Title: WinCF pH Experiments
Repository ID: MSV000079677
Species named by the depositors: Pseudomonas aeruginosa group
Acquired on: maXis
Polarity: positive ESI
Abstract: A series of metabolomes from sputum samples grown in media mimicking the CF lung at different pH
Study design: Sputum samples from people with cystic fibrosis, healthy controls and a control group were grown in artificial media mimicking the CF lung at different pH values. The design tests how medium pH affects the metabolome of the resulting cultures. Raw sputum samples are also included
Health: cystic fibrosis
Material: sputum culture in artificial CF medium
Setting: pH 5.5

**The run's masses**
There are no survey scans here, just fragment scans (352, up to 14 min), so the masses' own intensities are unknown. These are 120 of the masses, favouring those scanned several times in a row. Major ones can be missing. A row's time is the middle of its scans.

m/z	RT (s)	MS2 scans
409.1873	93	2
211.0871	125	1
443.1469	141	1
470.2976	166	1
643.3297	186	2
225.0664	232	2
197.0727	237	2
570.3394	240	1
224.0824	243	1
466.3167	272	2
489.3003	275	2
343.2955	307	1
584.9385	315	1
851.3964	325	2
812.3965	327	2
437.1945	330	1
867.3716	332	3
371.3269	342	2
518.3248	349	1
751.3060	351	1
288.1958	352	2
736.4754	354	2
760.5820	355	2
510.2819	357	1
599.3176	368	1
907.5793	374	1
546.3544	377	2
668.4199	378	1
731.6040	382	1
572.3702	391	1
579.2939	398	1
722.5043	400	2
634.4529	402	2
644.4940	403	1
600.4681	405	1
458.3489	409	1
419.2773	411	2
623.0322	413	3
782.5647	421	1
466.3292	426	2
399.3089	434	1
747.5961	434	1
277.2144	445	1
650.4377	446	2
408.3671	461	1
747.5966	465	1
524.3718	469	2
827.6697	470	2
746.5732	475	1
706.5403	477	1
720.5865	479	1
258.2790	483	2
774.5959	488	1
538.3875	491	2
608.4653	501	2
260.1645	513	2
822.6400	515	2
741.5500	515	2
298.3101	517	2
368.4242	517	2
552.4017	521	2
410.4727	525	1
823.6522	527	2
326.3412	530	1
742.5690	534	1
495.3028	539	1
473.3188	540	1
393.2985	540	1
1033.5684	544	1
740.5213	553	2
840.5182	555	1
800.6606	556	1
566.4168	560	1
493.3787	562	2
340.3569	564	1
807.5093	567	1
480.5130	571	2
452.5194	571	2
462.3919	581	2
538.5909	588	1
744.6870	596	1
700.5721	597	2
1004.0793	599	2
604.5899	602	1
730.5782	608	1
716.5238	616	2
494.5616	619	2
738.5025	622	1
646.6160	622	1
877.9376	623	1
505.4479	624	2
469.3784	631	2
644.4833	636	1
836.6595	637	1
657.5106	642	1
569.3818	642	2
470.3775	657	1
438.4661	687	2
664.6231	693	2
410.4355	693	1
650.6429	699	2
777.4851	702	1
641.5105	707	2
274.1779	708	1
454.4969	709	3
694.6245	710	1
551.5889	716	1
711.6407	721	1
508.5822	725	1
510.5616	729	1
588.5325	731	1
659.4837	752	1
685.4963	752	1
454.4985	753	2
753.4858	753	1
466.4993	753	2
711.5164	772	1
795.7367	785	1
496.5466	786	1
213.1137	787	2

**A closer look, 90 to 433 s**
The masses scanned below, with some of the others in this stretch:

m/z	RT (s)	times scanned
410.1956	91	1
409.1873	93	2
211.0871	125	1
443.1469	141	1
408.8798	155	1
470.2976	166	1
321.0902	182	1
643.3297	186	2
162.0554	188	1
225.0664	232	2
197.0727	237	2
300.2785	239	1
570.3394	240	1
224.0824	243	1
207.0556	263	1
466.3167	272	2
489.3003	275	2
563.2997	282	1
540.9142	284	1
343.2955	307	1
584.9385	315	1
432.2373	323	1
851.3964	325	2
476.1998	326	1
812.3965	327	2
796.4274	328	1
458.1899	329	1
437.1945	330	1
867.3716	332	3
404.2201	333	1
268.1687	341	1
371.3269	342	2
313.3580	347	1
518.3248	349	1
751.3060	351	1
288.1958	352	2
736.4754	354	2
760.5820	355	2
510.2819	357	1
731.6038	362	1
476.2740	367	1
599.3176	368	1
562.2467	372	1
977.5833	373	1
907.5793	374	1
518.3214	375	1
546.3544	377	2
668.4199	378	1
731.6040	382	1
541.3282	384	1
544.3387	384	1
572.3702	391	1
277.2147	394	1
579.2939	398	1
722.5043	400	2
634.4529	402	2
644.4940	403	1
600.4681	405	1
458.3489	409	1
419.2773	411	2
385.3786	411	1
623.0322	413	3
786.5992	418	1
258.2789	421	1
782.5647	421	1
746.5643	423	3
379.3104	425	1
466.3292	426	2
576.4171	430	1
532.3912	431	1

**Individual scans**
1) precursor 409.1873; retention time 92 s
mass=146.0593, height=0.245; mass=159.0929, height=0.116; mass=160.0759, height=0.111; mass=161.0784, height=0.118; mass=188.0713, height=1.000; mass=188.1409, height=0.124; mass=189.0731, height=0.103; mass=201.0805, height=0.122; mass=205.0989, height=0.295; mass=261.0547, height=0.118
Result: Composition C22H25N4O4+; not identified further. Confidence 1.00.
Peak formulas, by exact mass:
- m/z 261.0547 C17H9O3+
- m/z 188.0713 C11H10NO2+
- m/z 160.0759 C10H10NO+
- m/z 146.0593 C9H8NO+

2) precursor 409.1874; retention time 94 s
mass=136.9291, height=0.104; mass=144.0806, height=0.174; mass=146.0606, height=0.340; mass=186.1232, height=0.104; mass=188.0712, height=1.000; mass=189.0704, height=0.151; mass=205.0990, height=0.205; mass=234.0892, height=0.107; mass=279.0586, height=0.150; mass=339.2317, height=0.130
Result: C22H25N4O4+; most likely C22H24N4O4 as [M+H]+. No structure assigned. Confidence 0.90.
Peak formulas, by exact mass:
- m/z 189.0704 C15H9+
- m/z 188.0712 C11H10NO2+
- m/z 186.1232 C8H16N3O2+
- m/z 146.0606 C9H8NO+
- m/z 144.0806 C10H10N+

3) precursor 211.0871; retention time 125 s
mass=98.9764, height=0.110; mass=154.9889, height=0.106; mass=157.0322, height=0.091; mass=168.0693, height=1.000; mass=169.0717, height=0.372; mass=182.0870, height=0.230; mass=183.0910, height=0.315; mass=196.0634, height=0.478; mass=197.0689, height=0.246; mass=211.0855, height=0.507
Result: Composition C13H11N2O+; not identified further. This scan alone may not settle the call.

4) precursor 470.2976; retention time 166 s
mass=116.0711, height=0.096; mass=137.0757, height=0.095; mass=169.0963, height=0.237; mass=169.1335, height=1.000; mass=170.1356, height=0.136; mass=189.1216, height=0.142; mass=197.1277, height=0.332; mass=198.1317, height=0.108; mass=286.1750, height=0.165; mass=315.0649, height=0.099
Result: Ion formula probably C22H40N5O6+. Confidence 0.69.
Peak formulas, by exact mass:
- m/z 286.1750 C13H24N3O4+
- m/z 197.1277 C10H17N2O2+
- m/z 169.1335 C9H17N2O+
- m/z 169.0963 C8H13N2O2+
- m/z 116.0711 C5H10NO2+

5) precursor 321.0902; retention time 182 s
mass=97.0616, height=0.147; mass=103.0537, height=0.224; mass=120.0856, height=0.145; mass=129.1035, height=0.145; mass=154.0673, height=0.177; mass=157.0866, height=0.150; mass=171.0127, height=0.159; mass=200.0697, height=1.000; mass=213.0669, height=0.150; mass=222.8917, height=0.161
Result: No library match. Ranked ion formulas (unconfirmed): C15H17N2O4S+, score 0.38. Small ions: 157.0866 C8H13O3+, 103.0537 C8H7+.

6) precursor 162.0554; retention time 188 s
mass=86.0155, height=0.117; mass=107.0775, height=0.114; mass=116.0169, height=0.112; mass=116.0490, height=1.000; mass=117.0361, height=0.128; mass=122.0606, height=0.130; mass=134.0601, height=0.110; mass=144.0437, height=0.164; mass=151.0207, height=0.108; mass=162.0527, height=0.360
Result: C9H8NO2+; most likely C9H7NO2 as [M+H]+. No structure assigned. Confidence 0.96.
Peak formulas, by exact mass:
- m/z 144.0437 C9H6NO+ (loss of H2O)
- m/z 134.0601 C8H8NO+ (loss of CO)
- m/z 116.0490 C8H6N+ (loss of CH2O2)
Ranked candidates for C9H7NO2 [M+H]+:
- 2,8-Quinolinediol, O=c1ccc2cccc(O)c2[nH]1: 0.21
- quinoline-2,6-diol, Oc1ccc2nc(O)ccc2c1: 0.04
- 4,6-Dihydroxyquinoline, O=c1cc[nH]c2ccc(O)cc12: 0.04
- not listed: 0.71

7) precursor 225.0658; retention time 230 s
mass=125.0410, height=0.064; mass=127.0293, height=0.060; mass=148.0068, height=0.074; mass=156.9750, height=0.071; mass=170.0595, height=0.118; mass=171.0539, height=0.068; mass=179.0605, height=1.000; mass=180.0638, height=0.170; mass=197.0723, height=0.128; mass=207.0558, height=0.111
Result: Tentatively phenazine-1-carboxylic acid, O=C(O)c1cccc2nc3ccccc3nc12 (C13H8N2O2, [M+H]+). Confidence 0.61.
Peak formulas, by exact mass:
- m/z 207.0558 C13H7N2O+ (loss of H2O)
- m/z 179.0605 C12H7N2+ (loss of CH2O2)
- m/z 170.0595 C11H8NO+ (loss of C2HNO)
Ranked candidates for C13H8N2O2 [M+H]+:
- phenazine-1-carboxylic acid, O=C(O)c1cccc2nc3ccccc3nc12: 0.61
- not listed: 0.39

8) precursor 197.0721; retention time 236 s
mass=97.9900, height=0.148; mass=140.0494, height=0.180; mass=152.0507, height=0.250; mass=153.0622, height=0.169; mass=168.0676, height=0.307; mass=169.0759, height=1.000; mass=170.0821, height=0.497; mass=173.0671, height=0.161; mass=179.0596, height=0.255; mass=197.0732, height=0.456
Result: Ion formula probably C12H9N2O+.

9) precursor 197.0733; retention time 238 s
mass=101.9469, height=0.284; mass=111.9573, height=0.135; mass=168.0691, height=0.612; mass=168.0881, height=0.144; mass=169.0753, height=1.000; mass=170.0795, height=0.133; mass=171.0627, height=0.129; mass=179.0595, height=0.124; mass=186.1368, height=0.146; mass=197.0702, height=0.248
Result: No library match. No confident formula.

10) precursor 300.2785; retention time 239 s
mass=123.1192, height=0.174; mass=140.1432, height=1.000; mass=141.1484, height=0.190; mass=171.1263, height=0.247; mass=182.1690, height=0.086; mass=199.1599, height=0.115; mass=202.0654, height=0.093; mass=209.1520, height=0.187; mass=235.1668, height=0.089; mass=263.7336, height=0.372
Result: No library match. No confident formula.

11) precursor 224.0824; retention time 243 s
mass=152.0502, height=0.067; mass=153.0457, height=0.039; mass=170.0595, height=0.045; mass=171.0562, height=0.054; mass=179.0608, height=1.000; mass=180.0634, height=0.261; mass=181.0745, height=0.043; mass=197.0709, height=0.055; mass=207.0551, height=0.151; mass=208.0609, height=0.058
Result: C13H9N3O, [M+H]+: phenazine-1-carboxamide or an isomer (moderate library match). c1cccc2nc3c(C(N)=O)cccc3nc12.
Peak formulas, by exact mass:
- m/z 207.0551 C13H7N2O+ (loss of NH3)
- m/z 197.0709 C12H9N2O+ (loss of HCN)
- m/z 179.0608 C12H7N2+ (loss of CH3NO)
- m/z 171.0562 C10H7N2O+ (loss of C3H3N)
- m/z 170.0595 C11H8NO+ (loss of C2H2N2)
- m/z 152.0502 C11H6N+ (loss of C2H4N2O)

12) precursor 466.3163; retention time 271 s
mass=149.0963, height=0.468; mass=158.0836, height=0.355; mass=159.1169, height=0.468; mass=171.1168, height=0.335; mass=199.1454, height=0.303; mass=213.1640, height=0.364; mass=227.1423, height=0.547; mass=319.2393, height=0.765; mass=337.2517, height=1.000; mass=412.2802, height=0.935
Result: Composition C26H44NO6+; not identified further. Confidence 0.98. Likely class: Steroids and steroid derivatives.
Peak formulas, by exact mass:
- m/z 412.2802 C23H40O6+•
- m/z 337.2517 C24H33O+
- m/z 227.1423 C16H19O+
- m/z 213.1640 C16H21+
- m/z 171.1168 C13H15+
- m/z 159.1169 C12H15+
- m/z 149.0963 C10H13O+

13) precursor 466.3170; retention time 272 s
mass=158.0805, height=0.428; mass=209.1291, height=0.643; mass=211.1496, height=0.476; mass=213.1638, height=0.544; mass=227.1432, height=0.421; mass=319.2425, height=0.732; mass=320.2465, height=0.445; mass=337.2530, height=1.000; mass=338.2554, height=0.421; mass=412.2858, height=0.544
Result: Likely glycocholic acid, CC(CCC(=O)NCC(=O)O)C1CCC2C3C(O)CC4CC(O)CCC4(C)C3CC(O)C12C (C26H43NO6, [M+H]+). Confidence 0.77. Likely class: Steroids and steroid derivatives.
Peak formulas, by exact mass:
- m/z 412.2858 C26H38NO3+ (loss of 3 H2O)
- m/z 337.2530 C24H33O+
- m/z 319.2425 C24H31+
- m/z 227.1432 C16H19O+
- m/z 213.1638 C16H21+
- m/z 158.0805 C7H12NO3+ (piece *C(C)CCC(=O)NCC(=O)O)
Ranked candidates for C26H43NO6 [M+H]+:
- glycocholic acid, CC(CCC(=O)NCC(=O)O)C1CCC2C3C(O)CC4CC(O)CCC4(C)C3CC(O)C12C: 0.77
- CC(CCC(=O)NCC(=O)O)C1CCC2C3(O)CCC4CC(O)CCC4(C)C3CC(O)C12C: 0.09
- not listed: 0.14

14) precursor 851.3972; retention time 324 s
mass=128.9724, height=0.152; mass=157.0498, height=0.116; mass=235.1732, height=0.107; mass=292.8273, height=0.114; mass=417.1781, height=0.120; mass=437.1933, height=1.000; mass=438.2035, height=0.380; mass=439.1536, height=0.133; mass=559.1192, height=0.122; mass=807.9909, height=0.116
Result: Ion formula probably C48H60NaO12+. This scan alone may not settle the call. Confidence 0.73.
Peak formulas, by exact mass:
- m/z 157.0498 C7H9O4+

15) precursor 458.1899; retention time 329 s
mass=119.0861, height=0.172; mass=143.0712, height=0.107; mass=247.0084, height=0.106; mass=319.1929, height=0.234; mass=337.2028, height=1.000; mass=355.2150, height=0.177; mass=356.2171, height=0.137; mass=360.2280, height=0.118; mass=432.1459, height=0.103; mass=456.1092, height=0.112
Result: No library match. No confident formula. Small ions: 143.0712 C7H11O3+, 119.0861 C9H11+.

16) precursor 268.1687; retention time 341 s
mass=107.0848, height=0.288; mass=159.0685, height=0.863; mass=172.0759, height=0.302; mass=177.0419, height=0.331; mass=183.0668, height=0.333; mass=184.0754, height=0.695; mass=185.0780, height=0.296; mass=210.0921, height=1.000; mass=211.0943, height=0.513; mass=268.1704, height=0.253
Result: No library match. Ranked ion formulas (unconfirmed): C18H22NO+, score 0.82. The first would be C18H21NO as [M+H]+. Assuming C18H22NO+: fragments: 210.0921 C14H12NO+, 184.0754 C12H10NO+, 172.0759 C11H10NO+, 107.0848 C8H11+.

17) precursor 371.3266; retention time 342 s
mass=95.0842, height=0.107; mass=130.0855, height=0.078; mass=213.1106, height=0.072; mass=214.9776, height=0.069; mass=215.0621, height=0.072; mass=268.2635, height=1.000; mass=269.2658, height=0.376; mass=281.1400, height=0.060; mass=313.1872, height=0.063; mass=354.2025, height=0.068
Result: Composition C21H43N2O3+; not identified further. Confidence 0.96.
Peak formulas, by exact mass:
- m/z 268.2635 C17H34NO+
- m/z 130.0855 C6H12NO2+

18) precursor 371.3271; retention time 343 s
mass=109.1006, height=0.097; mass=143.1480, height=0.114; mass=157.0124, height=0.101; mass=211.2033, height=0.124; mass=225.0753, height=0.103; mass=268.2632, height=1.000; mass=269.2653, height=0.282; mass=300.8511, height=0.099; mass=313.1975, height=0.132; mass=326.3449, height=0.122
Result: Ion formula probably C21H43N2O3+. Confidence 0.81.
Peak formulas, by exact mass:
- m/z 268.2632 C17H34NO+
- m/z 109.1006 C8H13+

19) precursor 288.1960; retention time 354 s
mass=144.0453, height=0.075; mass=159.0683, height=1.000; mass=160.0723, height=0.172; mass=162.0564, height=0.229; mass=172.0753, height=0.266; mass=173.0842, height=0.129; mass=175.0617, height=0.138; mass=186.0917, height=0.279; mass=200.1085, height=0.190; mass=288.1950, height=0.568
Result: Composition C18H26NO2+; not identified further. This scan alone may not settle the call. Confidence 0.93.
Peak formulas, by exact mass:
- m/z 288.1950 C18H26NO2+ precursor
- m/z 186.0917 C12H12NO+
- m/z 175.0617 C10H9NO2+•
- m/z 173.0842 C11H11NO+•
- m/z 172.0753 C11H10NO+
- m/z 159.0683 C10H9NO+•
- m/z 144.0453 C9H6NO+

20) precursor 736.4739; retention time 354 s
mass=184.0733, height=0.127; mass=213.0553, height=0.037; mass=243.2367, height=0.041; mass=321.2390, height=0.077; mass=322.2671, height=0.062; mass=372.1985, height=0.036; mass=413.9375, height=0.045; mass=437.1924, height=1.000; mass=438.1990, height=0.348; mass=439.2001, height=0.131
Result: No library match. Ranked ion formulas (unconfirmed): C35H72NNaO11P+, score 0.10.

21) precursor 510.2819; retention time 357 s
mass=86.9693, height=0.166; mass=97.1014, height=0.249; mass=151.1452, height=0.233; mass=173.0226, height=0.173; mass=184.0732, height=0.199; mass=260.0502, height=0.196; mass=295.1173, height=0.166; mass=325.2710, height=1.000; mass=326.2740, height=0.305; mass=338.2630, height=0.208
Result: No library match. No confident formula. Small ions: 97.1014 C7H13+.

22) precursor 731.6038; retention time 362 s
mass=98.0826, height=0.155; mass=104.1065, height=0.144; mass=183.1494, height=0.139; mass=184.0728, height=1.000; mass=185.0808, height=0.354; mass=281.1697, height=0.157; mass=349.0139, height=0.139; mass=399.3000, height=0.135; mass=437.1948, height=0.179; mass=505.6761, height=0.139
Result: SM 36:1;O2, C41H83N2O6P, [M+H]+; sphingomyelin by its class-specific fragments.
Peak formulas, by exact mass:
- m/z 184.0728 C5H15NO4P+
- m/z 183.1494 C10H19N2O+
- m/z 104.1065 C5H14NO+

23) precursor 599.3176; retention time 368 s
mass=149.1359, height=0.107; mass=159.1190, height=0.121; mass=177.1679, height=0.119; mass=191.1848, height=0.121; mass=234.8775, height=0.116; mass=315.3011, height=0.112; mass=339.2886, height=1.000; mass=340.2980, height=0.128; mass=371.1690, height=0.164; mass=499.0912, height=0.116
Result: A weak lead: LPI 18:1, C27H51O12P, [M+H]+.

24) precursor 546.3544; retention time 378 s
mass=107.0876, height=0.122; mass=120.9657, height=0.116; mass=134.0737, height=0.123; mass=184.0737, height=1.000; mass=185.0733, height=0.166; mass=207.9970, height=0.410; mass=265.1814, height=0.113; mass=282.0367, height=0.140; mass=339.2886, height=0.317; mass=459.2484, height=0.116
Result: Ion formula probably C28H53NO7P+. Confidence 0.60. Likely class: Glycerophospholipids.
Peak formulas, by exact mass:
- m/z 459.2484 C23H40O7P+ (loss of C5H13N)
- m/z 339.2886 C21H39O3+
- m/z 184.0737 C5H15NO4P+

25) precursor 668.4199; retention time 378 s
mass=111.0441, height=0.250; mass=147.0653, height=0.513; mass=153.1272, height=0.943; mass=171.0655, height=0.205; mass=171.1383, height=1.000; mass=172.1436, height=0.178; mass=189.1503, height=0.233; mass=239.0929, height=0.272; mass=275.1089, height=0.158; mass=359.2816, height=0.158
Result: Ion formula probably C32H62NO13+. Confidence 0.65.
Peak formulas, by exact mass:
- m/z 359.2816 C23H37NO2+•
- m/z 239.0929 C15H13NO2+•
- m/z 189.1503 C13H19N+•
- m/z 171.1383 C10H19O2+
- m/z 171.0655 C8H11O4+
- m/z 153.1272 C10H17O+
- m/z 147.0653 C6H11O4+
- m/z 111.0441 C6H7O2+

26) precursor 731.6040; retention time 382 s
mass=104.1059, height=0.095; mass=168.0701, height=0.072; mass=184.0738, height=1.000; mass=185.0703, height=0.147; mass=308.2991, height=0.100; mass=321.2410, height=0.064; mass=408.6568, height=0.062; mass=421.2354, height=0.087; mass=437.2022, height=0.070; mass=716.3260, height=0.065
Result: Level 3: SM 36:1;O2 | C41H83N2O6P | [M+H]+.
Peak formulas, by exact mass:
- m/z 321.2410 C20H33O3+
- m/z 185.0703 C11H9N2O+
- m/z 184.0738 C5H15NO4P+
- m/z 104.1059 C5H14NO+

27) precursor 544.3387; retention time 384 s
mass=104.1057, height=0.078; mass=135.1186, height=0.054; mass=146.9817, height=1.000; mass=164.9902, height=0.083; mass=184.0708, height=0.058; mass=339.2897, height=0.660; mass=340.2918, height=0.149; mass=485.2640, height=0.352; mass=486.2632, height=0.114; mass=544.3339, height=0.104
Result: C26H52NNaO7P+; most likely C26H52NO7P as [M+Na]+. No structure assigned. Confidence 0.94. Likely class: Glycerophospholipids.
Peak formulas, by exact mass:
- m/z 544.3339 C26H52NNaO7P+ precursor
- m/z 485.2640 C23H43NaO7P+ (loss of C3H9N)
- m/z 339.2897 C21H39O3+
- m/z 146.9817 C2H5NaO4P+

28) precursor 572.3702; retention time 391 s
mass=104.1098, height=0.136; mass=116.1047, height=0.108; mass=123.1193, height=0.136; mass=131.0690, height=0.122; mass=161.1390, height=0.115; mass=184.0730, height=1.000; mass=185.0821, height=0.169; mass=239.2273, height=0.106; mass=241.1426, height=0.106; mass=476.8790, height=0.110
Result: Ion formula probably C30H55NO7P+. Confidence 0.89.
Peak formulas, by exact mass:
- m/z 241.1426 C13H21O4+
- m/z 184.0730 C5H15NO4P+

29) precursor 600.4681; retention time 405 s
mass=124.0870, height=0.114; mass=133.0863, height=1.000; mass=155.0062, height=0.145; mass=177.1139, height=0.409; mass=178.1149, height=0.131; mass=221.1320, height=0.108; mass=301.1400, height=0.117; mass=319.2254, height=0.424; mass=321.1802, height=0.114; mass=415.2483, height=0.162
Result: Composition C30H66NO10+; not identified further. Confidence 1.00. Likely class: Organooxygen compounds.
Peak formulas, by exact mass:
- m/z 319.2254 C20H31O3+
- m/z 221.1320 C17H17+
- m/z 177.1139 C11H15NO+•
- m/z 133.0863 C6H13O3+

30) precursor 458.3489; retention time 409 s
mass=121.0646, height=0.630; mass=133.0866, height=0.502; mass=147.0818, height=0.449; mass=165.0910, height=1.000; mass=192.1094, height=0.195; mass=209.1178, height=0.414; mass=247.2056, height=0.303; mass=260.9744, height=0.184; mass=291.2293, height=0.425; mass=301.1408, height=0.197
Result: Ion formula probably C25H48NO6+.

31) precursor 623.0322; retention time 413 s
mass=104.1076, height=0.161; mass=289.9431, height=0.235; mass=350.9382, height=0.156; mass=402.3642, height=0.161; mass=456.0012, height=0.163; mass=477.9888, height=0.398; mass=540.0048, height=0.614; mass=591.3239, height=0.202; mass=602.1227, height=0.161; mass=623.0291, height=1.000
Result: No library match. No confident formula. Small ions: 104.1076 C5H14NO+.

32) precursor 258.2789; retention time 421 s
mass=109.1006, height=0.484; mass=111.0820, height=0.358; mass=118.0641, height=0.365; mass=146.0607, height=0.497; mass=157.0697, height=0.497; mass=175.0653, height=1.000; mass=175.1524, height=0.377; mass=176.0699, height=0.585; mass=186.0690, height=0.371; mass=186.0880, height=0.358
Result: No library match. No confident formula.

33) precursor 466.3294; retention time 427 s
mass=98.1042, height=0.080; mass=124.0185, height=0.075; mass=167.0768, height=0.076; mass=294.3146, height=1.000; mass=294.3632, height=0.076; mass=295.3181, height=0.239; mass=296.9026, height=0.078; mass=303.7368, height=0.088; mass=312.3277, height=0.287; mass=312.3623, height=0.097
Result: Likely the lipid LPE O-18:1 (C23H48NO6P, [M+H]+). Confidence 0.75.
Peak formulas, by exact mass:
- m/z 312.3623 C21H46N+
- m/z 312.3277 C20H42NO+
- m/z 294.3146 C20H40N+

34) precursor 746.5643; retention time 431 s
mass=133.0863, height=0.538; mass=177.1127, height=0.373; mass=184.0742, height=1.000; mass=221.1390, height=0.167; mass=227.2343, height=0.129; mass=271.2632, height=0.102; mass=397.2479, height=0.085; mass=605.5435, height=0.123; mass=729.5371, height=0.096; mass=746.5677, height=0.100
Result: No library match. No confident formula. Mass differences fit C2H8NO4P to 605.5435. Small ions: 133.0863 C6H13O3+.

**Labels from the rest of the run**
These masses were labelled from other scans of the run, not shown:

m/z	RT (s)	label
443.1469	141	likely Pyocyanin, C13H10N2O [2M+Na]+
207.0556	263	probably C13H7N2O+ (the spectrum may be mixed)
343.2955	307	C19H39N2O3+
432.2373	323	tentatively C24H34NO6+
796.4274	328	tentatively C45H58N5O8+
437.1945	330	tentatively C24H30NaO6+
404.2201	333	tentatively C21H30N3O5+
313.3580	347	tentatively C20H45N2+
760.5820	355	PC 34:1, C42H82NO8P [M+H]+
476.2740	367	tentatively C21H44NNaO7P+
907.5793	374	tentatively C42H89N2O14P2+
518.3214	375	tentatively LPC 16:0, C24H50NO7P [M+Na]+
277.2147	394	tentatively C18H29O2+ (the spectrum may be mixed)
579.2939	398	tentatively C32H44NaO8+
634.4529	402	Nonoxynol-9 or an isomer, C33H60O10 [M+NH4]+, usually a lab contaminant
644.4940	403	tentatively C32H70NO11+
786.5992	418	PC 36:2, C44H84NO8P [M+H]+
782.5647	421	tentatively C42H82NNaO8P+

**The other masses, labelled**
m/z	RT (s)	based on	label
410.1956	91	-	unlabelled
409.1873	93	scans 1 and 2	probably C22H24N4O4 [M+H]+
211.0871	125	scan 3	probably C13H11N2O+
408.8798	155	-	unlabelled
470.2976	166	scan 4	tentatively C22H40N5O6+
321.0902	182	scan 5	unlabelled
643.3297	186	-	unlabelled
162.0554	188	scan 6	probably C9H7NO2 [M+H]+
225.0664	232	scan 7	tentatively phenazine-1-carboxylic acid, C13H8N2O2 [M+H]+
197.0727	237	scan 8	tentatively C12H9N2O+
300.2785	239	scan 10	unlabelled
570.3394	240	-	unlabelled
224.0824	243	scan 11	tentatively phenazine-1-carboxamide or an isomer, C13H9N3O [M+H]+
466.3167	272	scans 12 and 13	likely glycocholic acid, C26H43NO6 [M+H]+
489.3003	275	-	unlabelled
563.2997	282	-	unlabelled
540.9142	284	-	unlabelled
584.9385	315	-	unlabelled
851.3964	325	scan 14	tentatively C48H60NaO12+
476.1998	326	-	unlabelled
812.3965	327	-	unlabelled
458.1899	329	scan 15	unlabelled
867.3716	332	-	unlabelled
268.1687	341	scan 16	unlabelled
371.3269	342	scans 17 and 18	C21H43N2O3+
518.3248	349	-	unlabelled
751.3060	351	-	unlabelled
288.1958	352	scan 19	probably C18H26NO2+
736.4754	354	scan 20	unlabelled
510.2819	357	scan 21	unlabelled
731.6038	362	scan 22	SM 36:1;O2, C41H83N2O6P [M+H]+
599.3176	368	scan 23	tentatively LPI 18:1, C27H51O12P [M+H]+
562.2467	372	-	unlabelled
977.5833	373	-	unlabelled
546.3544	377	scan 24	tentatively C28H53NO7P+
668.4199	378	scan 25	tentatively C32H62NO13+
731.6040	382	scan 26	SM 36:1;O2, C41H83N2O6P [M+H]+
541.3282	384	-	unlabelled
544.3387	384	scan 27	probably C26H52NO7P [M+Na]+
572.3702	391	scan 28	tentatively C30H55NO7P+
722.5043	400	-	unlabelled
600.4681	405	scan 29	C30H66NO10+
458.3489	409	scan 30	tentatively C25H48NO6+
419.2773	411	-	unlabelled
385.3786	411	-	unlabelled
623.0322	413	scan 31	unlabelled
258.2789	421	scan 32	unlabelled
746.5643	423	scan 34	unlabelled
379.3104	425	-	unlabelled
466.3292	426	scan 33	likely LPE O-18:1, C23H48NO6P [M+H]+
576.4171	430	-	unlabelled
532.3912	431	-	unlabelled